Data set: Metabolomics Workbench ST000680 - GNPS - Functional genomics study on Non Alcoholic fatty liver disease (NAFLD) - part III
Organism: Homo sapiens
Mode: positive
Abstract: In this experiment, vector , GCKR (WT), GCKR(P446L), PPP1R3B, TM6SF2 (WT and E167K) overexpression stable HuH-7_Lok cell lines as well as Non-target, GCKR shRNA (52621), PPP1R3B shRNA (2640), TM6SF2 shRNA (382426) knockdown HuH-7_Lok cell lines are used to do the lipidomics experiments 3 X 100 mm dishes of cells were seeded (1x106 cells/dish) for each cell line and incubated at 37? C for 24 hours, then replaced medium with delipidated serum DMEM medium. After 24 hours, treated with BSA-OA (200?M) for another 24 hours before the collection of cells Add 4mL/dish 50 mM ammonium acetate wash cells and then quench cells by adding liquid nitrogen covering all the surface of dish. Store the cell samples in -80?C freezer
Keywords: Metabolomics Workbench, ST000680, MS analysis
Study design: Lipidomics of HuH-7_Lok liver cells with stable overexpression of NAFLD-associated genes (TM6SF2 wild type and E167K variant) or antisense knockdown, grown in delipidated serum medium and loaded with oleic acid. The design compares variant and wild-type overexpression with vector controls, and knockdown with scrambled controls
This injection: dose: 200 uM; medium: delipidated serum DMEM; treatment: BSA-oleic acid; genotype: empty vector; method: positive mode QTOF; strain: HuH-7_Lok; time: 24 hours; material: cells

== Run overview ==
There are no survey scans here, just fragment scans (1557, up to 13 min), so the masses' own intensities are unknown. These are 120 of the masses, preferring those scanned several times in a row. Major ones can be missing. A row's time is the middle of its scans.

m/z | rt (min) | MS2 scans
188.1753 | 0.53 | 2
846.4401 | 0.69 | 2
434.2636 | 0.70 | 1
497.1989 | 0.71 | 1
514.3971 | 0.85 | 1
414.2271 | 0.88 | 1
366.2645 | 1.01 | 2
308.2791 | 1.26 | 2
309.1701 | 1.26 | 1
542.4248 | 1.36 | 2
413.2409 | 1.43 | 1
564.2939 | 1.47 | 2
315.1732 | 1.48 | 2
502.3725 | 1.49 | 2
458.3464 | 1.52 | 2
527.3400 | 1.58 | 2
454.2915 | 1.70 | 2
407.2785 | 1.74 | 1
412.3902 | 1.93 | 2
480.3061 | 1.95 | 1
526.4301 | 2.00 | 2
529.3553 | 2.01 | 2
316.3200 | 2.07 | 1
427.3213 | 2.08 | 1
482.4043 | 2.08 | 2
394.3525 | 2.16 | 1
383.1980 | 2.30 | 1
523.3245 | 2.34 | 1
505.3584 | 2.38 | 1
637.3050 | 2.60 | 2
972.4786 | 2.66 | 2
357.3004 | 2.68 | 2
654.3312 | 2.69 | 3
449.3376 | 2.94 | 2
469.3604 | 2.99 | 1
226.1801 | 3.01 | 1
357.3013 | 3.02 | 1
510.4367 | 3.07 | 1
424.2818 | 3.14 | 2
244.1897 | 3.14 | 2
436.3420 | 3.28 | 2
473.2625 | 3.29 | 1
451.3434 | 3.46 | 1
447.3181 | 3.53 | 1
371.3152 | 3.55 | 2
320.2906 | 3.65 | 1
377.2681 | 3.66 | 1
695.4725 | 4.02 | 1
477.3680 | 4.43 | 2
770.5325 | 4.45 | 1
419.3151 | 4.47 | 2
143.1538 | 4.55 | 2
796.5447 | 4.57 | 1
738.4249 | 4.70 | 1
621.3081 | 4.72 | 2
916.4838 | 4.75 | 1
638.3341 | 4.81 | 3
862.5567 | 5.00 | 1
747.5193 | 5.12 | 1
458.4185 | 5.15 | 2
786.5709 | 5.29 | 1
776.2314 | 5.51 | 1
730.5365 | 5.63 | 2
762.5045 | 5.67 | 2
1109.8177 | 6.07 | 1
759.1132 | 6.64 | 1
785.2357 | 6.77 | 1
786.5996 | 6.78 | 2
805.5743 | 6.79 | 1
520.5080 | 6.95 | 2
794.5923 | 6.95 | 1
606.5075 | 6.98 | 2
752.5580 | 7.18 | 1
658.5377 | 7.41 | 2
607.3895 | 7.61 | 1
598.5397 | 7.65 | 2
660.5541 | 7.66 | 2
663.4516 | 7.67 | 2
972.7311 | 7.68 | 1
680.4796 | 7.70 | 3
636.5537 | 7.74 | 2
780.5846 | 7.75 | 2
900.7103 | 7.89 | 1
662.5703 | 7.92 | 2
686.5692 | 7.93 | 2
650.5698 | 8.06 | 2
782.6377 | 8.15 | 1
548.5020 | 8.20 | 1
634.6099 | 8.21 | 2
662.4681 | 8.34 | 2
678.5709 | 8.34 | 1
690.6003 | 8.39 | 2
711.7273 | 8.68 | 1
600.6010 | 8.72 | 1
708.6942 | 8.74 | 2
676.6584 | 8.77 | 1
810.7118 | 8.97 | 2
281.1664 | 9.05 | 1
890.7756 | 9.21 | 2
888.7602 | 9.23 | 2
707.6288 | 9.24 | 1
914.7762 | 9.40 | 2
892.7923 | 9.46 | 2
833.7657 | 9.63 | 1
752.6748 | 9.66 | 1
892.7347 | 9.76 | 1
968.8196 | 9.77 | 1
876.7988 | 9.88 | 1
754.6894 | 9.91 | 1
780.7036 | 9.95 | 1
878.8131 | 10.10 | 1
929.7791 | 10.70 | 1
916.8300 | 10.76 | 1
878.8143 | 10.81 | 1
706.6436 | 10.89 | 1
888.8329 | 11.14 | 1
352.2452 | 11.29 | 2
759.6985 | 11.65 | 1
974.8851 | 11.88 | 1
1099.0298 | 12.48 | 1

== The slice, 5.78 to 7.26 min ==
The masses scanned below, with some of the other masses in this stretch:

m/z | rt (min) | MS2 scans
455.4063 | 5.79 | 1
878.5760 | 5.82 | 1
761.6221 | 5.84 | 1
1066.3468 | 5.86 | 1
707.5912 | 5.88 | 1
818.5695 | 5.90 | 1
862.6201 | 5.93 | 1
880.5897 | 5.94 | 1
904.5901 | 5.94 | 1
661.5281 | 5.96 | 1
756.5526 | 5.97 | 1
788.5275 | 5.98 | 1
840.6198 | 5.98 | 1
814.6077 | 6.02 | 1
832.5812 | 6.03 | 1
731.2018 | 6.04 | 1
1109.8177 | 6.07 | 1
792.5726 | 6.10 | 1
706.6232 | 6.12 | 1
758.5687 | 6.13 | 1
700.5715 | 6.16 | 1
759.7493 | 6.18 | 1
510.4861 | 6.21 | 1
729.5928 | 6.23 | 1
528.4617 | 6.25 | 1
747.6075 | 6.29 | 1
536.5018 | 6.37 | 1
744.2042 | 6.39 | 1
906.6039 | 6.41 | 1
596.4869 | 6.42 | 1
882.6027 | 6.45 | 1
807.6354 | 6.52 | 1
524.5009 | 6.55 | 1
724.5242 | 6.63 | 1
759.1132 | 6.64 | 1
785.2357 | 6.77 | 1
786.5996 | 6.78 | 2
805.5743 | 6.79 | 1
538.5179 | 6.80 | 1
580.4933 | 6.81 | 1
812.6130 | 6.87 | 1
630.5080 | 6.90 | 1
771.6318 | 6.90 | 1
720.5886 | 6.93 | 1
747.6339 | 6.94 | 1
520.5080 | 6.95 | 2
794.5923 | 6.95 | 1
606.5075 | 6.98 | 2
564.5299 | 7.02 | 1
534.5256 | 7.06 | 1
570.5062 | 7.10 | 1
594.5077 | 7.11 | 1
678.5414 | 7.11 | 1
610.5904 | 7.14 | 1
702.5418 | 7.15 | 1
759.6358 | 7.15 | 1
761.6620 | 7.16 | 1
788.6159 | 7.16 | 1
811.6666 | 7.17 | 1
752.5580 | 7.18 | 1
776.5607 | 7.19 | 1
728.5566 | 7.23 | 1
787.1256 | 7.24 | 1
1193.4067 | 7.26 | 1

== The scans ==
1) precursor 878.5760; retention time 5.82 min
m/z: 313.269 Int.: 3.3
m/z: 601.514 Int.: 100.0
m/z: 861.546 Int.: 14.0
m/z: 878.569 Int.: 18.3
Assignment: Ion C45H85NO13P+, likely [M+NH4]+ of C45H81O13P; structure open. Class: Glycerophospholipids.
Assigned peaks:
- 861.546: C45H82O13P+ (loss of NH3)
- 878.569: C45H85NO13P+ precursor

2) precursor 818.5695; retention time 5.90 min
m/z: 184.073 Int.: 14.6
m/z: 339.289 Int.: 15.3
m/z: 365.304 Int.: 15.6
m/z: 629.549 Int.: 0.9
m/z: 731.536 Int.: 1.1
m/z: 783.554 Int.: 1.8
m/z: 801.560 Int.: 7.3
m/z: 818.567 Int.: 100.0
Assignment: Formula only (level 4): ion C47H81NO8P+; adduct uncertain.
Assigned peaks:
- 184.073: C5H15NO4P+
- 339.289: C21H39O3+
- 365.304: C23H41O3+
- 629.549: C41H73O4+ (loss of C6H8NO4P)
- 731.536: C44H76O6P+ (loss of C3H5NO2)
- 783.554: C47H78NO6P+•
- 818.567: C47H81NO8P+ precursor

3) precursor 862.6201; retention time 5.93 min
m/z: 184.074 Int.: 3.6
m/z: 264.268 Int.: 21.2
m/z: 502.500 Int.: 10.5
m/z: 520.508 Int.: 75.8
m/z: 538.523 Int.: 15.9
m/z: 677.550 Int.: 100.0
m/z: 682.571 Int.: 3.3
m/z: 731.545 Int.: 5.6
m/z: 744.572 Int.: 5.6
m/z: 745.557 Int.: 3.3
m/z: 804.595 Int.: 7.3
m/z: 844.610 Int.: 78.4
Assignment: The ion is C46H88NO13+. Class: Sphingolipids.
Assigned peaks:
- 264.268: C18H34N+
- 502.500: C34H64NO+
- 520.508: C34H66NO2+
- 731.545: C44H75O8+
- 844.610: C46H86NO12+ (loss of H2O)

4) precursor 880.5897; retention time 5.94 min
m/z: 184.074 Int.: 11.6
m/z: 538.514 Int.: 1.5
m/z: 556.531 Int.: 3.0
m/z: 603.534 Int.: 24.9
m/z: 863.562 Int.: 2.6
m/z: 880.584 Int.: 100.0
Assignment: Tentative composition C45H87NO13P+. Class: Glycerophospholipids.
Assigned peaks:
- 184.074: C5H15NO4P+
- 556.531: C34H70NO4+
- 603.534: C39H71O4+
- 863.562: C45H84O13P+ (loss of NH3)
- 880.584: C45H87NO13P+ precursor

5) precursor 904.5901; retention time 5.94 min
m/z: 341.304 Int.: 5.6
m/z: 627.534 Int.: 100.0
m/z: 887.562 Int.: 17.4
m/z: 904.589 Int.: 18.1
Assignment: Ion C47H87NO13P+, likely [M+NH4]+ of C47H83O13P; structure open. Class: Glycerophospholipids.
Assigned peaks:
- 341.304: C21H41O3+
- 627.534: C41H71O4+
- 887.562: C47H84O13P+ (loss of NH3)
- 904.589: C47H87NO13P+ precursor

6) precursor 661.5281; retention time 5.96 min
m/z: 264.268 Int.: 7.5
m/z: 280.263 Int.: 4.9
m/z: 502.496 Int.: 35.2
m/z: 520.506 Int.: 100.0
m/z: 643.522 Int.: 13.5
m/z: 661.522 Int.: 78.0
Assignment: Tentative: PE-Cer 34:1;O2 (C36H73N2O6P, [M+H]+). Compound class: ceramide phosphoethanolamine.
Assigned peaks:
- 264.268: C18H34N+
- 280.263: C18H34NO+
- 502.496: C34H64NO+
- 520.506: C34H66NO2+ (loss of C2H8NO4P)
- 661.522: C36H74N2O6P+ precursor

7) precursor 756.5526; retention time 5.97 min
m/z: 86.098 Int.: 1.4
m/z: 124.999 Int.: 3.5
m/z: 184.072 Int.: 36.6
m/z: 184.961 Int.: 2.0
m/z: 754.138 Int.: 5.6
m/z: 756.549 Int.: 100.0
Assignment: PC 34:3, C42H78NO8P, [M+H]+; phosphatidylcholine by its class-specific fragments. Sum composition; the individual chains are not resolved.
Assigned peaks:
- 124.999: C2H6O4P+
- 184.072: C5H15NO4P+
- 756.549: C42H79NO8P+ precursor

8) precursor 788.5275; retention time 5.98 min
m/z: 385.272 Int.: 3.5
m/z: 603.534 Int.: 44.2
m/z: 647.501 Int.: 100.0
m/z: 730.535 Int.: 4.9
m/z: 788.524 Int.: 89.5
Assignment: The ion is C45H75NO8P+.

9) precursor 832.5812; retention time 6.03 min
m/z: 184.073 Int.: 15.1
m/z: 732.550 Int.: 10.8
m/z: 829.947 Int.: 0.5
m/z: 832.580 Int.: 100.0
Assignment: Ion C48H83NO8P+, likely [M+H]+ of C48H82NO8P; structure open. Class: Glycerophospholipids.
Assigned peaks:
- 184.073: C5H15NO4P+
- 832.580: C48H83NO8P+ precursor

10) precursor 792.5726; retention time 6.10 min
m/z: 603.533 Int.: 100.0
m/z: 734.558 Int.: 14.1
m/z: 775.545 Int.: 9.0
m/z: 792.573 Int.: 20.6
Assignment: PG 36:2, C42H79O10P, [M+NH4]+; phosphatidylglycerol (or its isomer BMP) by its class-specific fragments. Only the total of carbons and double bonds is known.
Assigned peaks:
- 603.533: C39H71O4+
- 775.545: C42H80O10P+ (loss of NH3)
- 792.573: C42H83NO10P+ precursor

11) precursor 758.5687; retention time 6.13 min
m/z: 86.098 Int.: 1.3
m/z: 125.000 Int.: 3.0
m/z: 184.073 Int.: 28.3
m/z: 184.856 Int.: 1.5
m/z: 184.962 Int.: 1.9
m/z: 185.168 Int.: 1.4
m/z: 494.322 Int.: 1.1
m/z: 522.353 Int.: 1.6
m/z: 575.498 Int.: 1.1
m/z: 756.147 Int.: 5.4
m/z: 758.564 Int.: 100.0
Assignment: Lipid: PC 34:2 (C42H80NO8P, [M+H]+).
Assigned peaks:
- 125.000: C2H6O4P+
- 184.073: C5H15NO4P+
- 522.353: C26H53NO7P+
- 758.564: C42H81NO8P+ precursor

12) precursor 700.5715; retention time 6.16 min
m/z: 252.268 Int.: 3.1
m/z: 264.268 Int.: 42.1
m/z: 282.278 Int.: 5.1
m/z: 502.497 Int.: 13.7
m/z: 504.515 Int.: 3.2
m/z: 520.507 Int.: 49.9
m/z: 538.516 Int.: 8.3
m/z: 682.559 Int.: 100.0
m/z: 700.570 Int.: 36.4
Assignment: The fragments point to hexosylceramide: HexCer 18:1;O2/16:0, C40H77NO8, [M+H]+. Double-bond positions are not determined.
Assigned peaks:
- 264.268: C18H34N+
- 282.278: C18H36NO+
- 502.497: C34H64NO+ (loss of C6H14O7)
- 520.507: C34H66NO2+ (loss of C6H12O6)
- 538.516: C34H68NO3+ (loss of C6H10O5)
- 682.559: C40H76NO7+ (loss of H2O)
- 700.570: C40H78NO8+ precursor

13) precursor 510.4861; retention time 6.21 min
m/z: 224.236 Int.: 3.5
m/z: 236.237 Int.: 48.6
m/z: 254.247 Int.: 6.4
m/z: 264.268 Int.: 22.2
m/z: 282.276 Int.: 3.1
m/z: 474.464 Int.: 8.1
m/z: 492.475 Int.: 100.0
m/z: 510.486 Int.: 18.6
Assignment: Tentatively the lipid Cer 32:1;O2 (C32H63NO3, [M+H]+).
Assigned peaks:
- 236.237: C16H30N+
- 254.247: C16H32NO+
- 264.268: C18H34N+
- 474.464: C32H60NO+ (loss of 2 H2O)
- 492.475: C32H62NO2+ (loss of H2O)
- 510.486: C32H64NO3+ precursor

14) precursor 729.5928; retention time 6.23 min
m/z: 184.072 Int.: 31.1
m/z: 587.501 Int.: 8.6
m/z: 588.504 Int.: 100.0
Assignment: Tentatively the lipid SM 36:2;O2 (C41H81N2O6P, [M+H]+).
Assigned peaks:
- 184.072: C5H15NO4P+

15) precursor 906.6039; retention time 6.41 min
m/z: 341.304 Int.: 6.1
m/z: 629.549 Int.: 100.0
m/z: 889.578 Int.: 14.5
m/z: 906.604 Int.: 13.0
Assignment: Tentatively the lipid PI 38:3 (C47H85O13P, [M+NH4]+).
Assigned peaks:
- 341.304: C21H41O3+
- 629.549: C41H73O4+
- 889.578: C47H86O13P+ (loss of NH3)
- 906.604: C47H89NO13P+ precursor

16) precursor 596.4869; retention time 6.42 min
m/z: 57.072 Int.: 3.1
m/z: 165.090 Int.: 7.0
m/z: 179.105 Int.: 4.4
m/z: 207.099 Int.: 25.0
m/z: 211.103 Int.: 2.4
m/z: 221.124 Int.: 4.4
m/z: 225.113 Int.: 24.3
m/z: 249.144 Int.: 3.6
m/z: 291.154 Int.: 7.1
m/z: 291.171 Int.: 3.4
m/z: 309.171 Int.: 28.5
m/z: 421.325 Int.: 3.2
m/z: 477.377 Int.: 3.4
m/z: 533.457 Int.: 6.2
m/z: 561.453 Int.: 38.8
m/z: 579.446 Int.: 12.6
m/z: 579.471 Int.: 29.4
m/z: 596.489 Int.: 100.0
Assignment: Ion C35H66NO6+, likely [M+NH4]+ of C35H62O6; structure open. A better scan would help confirm this.
Assigned peaks:
- 165.090: C10H13O2+
- 225.113: C12H17O4+
- 309.171: C17H25O5+
- 533.457: C34H61O4+ (loss of CH5NO2)
- 561.453: C35H61O5+ (loss of H2O + NH3)
- 596.489: C35H66NO6+ precursor

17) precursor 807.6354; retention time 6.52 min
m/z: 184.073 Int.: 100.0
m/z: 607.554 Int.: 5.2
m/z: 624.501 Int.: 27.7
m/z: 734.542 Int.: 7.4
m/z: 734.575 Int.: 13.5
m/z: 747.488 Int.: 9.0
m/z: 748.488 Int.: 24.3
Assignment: Tentatively the lipid SM 42:5;O2 (C47H87N2O6P, [M+H]+).
Assigned peaks:
- 184.073: C5H15NO4P+
- 624.501: C36H69N2O4P+•
- 734.575: C43H79N2O5P+•

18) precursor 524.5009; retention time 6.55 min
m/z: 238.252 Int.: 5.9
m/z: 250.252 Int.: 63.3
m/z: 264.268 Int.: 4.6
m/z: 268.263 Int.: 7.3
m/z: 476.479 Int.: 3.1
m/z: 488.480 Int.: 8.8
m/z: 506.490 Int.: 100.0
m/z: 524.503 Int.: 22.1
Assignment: Tentatively the lipid Cer 33:1;O2 (C33H65NO3, [M+H]+).
Assigned peaks:
- 238.252: C16H32N+
- 250.252: C17H32N+
- 264.268: C18H34N+
- 268.263: C17H34NO+
- 488.480: C33H62NO+ (loss of 2 H2O)
- 506.490: C33H64NO2+ (loss of H2O)
- 524.503: C33H66NO3+ precursor

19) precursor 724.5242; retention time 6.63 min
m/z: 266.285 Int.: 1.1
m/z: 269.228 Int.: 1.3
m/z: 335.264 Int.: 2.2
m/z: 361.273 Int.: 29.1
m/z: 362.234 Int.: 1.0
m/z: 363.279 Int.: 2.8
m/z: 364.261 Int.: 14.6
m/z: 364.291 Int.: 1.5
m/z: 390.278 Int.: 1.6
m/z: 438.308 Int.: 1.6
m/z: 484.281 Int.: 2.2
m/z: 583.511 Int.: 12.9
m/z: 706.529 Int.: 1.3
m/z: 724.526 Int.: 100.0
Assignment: Tentatively the lipid PE O-36:5 (C41H74NO7P, [M+H]+).
Assigned peaks:
- 361.273: C23H37O3+
- 364.261: C18H39NO4P+
- 484.281: C25H43NO6P+
- 583.511: C39H67O3+ (loss of C2H8NO4P)
- 724.526: C41H75NO7P+ precursor

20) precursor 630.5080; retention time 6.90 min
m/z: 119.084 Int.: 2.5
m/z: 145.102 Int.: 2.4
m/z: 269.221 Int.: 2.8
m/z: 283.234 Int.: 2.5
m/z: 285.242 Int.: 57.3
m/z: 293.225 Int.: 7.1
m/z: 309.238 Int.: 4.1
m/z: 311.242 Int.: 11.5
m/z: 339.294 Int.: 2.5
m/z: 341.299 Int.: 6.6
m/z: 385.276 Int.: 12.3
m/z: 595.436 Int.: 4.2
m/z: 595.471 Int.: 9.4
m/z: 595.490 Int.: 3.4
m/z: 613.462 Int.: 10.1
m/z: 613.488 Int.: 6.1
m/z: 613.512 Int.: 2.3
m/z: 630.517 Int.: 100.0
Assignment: Lipid: DG 14:0_22:6 (C39H64O5, [M+NH4]+). Chain lengths come from the fragments; sn-positions and double-bond positions are open.
Assigned peaks:
- 285.242: C17H33O3+
- 293.225: C22H29+
- 595.471: C39H63O4+ (loss of H2O + NH3)

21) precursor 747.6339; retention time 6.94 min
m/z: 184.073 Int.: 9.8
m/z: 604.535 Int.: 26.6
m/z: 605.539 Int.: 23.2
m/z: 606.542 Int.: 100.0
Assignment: Ranked ion formulas (unconfirmed): C42H88N2O6P+, score 0.28.

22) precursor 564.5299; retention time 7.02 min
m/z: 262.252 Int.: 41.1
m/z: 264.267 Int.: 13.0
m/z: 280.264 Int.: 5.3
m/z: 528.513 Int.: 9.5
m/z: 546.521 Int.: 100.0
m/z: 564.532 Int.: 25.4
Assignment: Tentatively the lipid Cer 36:2;O2 (C36H69NO3, [M+H]+).
Assigned peaks:
- 262.252: C18H32N+
- 264.267: C18H34N+
- 280.264: C18H34NO+
- 528.513: C36H66NO+ (loss of 2 H2O)
- 546.521: C36H68NO2+ (loss of H2O)
- 564.532: C36H70NO3+ precursor

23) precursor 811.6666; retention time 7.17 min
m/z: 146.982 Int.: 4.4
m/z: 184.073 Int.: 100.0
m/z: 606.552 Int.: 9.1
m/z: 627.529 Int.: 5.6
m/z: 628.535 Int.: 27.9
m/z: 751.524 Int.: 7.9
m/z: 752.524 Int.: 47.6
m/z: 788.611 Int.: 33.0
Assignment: [M+H]+ of SM 42:3;O2, C47H91N2O6P.

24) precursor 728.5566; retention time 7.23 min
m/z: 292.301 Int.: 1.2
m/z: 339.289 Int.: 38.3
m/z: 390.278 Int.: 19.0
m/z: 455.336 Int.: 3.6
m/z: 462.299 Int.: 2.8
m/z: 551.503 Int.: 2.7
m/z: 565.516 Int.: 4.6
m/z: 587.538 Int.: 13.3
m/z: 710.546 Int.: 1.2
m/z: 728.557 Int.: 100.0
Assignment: Tentatively the lipid PE O-36:3 (C41H78NO7P, [M+H]+).
Assigned peaks:
- 339.289: C21H39O3+
- 462.299: C23H45NO6P+
- 551.503: C35H67O4+ (loss of C6H12NO3P)
- 565.516: C36H69O4+ (loss of C5H10NO3P)
- 587.538: C39H71O3+ (loss of C2H8NO4P)
- 728.557: C41H79NO7P+ precursor

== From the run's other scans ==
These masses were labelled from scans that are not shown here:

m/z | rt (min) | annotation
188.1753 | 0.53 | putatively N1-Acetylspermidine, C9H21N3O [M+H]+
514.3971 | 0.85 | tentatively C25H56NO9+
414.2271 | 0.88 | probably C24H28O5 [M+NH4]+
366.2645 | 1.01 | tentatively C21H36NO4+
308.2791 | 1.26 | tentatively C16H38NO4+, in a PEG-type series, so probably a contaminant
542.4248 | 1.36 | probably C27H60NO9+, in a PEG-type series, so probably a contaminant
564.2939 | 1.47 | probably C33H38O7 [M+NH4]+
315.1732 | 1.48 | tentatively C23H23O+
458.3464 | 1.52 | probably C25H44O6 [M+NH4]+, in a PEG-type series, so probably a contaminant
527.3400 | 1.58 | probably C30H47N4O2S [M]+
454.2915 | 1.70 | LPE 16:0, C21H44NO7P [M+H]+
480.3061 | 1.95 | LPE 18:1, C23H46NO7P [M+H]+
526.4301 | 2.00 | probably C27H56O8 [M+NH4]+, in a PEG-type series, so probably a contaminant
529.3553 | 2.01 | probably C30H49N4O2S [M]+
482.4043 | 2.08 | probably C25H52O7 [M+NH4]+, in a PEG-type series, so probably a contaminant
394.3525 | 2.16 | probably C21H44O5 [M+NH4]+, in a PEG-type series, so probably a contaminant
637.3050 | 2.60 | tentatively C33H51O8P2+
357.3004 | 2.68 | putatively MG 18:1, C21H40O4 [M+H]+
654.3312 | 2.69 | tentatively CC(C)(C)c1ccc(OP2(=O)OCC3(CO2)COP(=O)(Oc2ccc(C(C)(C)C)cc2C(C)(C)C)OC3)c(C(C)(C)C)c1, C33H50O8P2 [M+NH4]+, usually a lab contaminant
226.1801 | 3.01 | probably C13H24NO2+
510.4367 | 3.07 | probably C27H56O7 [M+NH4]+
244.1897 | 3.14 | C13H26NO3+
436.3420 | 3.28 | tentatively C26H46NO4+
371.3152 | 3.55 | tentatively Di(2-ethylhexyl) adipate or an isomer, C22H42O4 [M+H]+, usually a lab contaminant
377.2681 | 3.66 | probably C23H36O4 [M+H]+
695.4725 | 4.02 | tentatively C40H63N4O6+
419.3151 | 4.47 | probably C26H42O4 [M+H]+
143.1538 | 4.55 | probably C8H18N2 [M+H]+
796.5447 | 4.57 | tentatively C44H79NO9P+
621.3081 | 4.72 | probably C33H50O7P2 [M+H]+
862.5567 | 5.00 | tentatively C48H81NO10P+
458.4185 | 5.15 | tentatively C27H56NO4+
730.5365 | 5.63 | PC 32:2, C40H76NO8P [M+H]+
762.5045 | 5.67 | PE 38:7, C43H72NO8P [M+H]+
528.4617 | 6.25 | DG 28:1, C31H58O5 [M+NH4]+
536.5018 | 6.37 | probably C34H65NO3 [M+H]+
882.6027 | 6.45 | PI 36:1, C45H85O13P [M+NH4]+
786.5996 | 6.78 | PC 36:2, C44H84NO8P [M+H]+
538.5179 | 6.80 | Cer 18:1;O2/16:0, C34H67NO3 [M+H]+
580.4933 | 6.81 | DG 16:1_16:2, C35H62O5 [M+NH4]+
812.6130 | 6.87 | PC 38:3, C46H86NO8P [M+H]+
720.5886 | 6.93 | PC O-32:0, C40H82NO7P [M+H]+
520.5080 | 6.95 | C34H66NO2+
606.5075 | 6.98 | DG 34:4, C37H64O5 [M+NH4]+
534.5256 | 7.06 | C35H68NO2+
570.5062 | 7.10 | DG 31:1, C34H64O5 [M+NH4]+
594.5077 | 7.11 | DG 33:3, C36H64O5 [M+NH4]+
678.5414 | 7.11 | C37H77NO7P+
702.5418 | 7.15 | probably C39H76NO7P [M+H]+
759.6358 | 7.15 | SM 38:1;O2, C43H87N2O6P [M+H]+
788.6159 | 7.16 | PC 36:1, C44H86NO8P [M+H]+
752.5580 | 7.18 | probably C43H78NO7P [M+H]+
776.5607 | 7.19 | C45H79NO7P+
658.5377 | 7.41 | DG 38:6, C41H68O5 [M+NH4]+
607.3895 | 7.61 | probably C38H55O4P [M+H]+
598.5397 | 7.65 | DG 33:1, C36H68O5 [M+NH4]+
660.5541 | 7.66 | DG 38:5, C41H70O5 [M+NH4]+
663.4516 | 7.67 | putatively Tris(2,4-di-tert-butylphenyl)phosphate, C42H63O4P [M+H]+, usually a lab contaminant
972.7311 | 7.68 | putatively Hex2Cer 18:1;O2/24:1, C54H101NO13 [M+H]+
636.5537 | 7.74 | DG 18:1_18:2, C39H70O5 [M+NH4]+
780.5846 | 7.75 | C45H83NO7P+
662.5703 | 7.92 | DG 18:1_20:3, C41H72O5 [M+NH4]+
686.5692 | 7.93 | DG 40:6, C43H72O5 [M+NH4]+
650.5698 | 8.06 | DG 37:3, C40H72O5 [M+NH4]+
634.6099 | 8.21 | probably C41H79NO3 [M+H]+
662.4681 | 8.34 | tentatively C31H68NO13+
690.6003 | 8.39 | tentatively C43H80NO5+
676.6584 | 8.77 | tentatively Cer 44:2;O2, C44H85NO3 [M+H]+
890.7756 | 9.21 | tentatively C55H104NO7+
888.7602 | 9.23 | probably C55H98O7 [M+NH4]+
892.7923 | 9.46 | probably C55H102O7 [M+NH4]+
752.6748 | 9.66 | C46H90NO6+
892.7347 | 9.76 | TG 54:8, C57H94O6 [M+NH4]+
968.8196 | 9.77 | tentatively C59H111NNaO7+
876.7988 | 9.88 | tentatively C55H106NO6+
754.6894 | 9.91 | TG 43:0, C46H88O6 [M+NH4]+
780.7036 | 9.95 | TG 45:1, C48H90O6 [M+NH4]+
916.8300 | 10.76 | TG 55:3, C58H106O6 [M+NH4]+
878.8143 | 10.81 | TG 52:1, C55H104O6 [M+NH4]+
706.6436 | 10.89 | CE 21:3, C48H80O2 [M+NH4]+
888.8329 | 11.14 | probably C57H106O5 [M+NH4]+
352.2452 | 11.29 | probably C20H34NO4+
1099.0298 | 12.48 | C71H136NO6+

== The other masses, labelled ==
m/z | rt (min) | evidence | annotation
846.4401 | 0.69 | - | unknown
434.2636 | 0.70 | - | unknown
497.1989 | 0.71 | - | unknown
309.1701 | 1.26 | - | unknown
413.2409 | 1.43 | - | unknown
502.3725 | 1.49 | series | likely an ethoxylated polymer, in a series with steps of C2H4O
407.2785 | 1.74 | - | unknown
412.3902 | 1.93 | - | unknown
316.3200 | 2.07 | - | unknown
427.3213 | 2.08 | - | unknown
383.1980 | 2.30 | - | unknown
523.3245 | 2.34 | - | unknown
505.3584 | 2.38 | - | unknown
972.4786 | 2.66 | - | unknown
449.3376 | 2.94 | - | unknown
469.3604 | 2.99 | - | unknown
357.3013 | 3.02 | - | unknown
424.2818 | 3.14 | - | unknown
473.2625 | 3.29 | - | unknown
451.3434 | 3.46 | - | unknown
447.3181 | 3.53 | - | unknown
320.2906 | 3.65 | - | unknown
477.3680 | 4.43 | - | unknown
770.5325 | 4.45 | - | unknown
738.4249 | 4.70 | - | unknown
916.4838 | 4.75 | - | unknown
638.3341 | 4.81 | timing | probably [M+NH4]+ of the molecule that gives 621.3081 (C33H50O7P2)
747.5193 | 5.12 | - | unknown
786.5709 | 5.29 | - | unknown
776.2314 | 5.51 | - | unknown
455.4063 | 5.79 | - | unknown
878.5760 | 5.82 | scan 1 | probably C45H81O13P [M+NH4]+
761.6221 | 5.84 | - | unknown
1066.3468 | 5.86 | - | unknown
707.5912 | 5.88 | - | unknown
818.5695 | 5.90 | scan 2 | C47H81NO8P+
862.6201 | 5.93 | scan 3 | C46H88NO13+
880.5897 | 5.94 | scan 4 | tentatively C45H87NO13P+
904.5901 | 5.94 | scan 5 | probably C47H83O13P [M+NH4]+
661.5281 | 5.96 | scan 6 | tentatively PE-Cer 34:1;O2 or an isomer, C36H73N2O6P [M+H]+
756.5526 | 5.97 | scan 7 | PC 34:3, C42H78NO8P [M+H]+
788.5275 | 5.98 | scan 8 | probably C45H75NO8P+
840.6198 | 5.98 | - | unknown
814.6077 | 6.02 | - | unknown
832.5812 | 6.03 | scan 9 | probably C48H82NO8P [M+H]+
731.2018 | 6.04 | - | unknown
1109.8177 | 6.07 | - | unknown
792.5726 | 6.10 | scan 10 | PG 36:2 or its isomer BMP, C42H79O10P [M+NH4]+
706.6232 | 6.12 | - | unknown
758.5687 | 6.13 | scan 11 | PC 34:2, C42H80NO8P [M+H]+
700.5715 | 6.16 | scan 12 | HexCer 18:1;O2/16:0, C40H77NO8 [M+H]+
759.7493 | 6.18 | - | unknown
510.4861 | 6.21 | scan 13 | tentatively Cer 32:1;O2, C32H63NO3 [M+H]+
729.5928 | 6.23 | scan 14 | tentatively SM 36:2;O2, C41H81N2O6P [M+H]+
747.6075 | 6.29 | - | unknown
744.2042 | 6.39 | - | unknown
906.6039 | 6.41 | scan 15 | tentatively PI 38:3, C47H85O13P [M+NH4]+
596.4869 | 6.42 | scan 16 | probably C35H62O6 [M+NH4]+
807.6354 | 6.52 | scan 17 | tentatively SM 42:5;O2, C47H87N2O6P [M+H]+
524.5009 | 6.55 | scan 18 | tentatively Cer 33:1;O2, C33H65NO3 [M+H]+
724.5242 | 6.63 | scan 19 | tentatively PE O-36:5, C41H74NO7P [M+H]+
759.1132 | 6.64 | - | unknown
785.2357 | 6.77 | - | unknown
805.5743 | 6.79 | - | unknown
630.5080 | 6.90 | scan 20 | DG 14:0_22:6, C39H64O5 [M+NH4]+
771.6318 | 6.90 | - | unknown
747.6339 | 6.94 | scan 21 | unknown
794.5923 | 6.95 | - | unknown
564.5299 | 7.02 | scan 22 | tentatively Cer 36:2;O2, C36H69NO3 [M+H]+
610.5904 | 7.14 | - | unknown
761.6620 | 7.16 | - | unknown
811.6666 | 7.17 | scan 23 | likely SM 42:3;O2, C47H91N2O6P [M+H]+
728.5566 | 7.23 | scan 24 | tentatively PE O-36:3, C41H78NO7P [M+H]+
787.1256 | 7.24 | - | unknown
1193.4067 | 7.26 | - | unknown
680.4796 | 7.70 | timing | probably [M+NH4]+ of the molecule that gives 663.4516 (putatively Tris(2,4-di-tert-butylphenyl)phosphate), usually a lab contaminant
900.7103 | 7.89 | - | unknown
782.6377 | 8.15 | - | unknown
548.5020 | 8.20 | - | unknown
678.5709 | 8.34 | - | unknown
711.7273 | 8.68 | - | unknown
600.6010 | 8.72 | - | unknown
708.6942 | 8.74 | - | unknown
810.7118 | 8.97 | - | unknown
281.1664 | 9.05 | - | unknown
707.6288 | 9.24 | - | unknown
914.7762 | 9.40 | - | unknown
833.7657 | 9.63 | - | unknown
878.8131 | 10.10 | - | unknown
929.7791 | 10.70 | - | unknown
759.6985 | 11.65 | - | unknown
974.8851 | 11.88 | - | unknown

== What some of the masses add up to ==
- At 4.72 min, 2 masses probably come from one molecule, C33H50O7P2: 621.3081 [M+H]+ and 638.3341 [M+NH4]+.
- At 7.67 min, 2 masses probably come from one molecule, putatively Tris(2,4-di-tert-butylphenyl)phosphate (C42H63O4P), usually a lab contaminant: 663.4516 [M+H]+ and 680.4796 [M+NH4]+.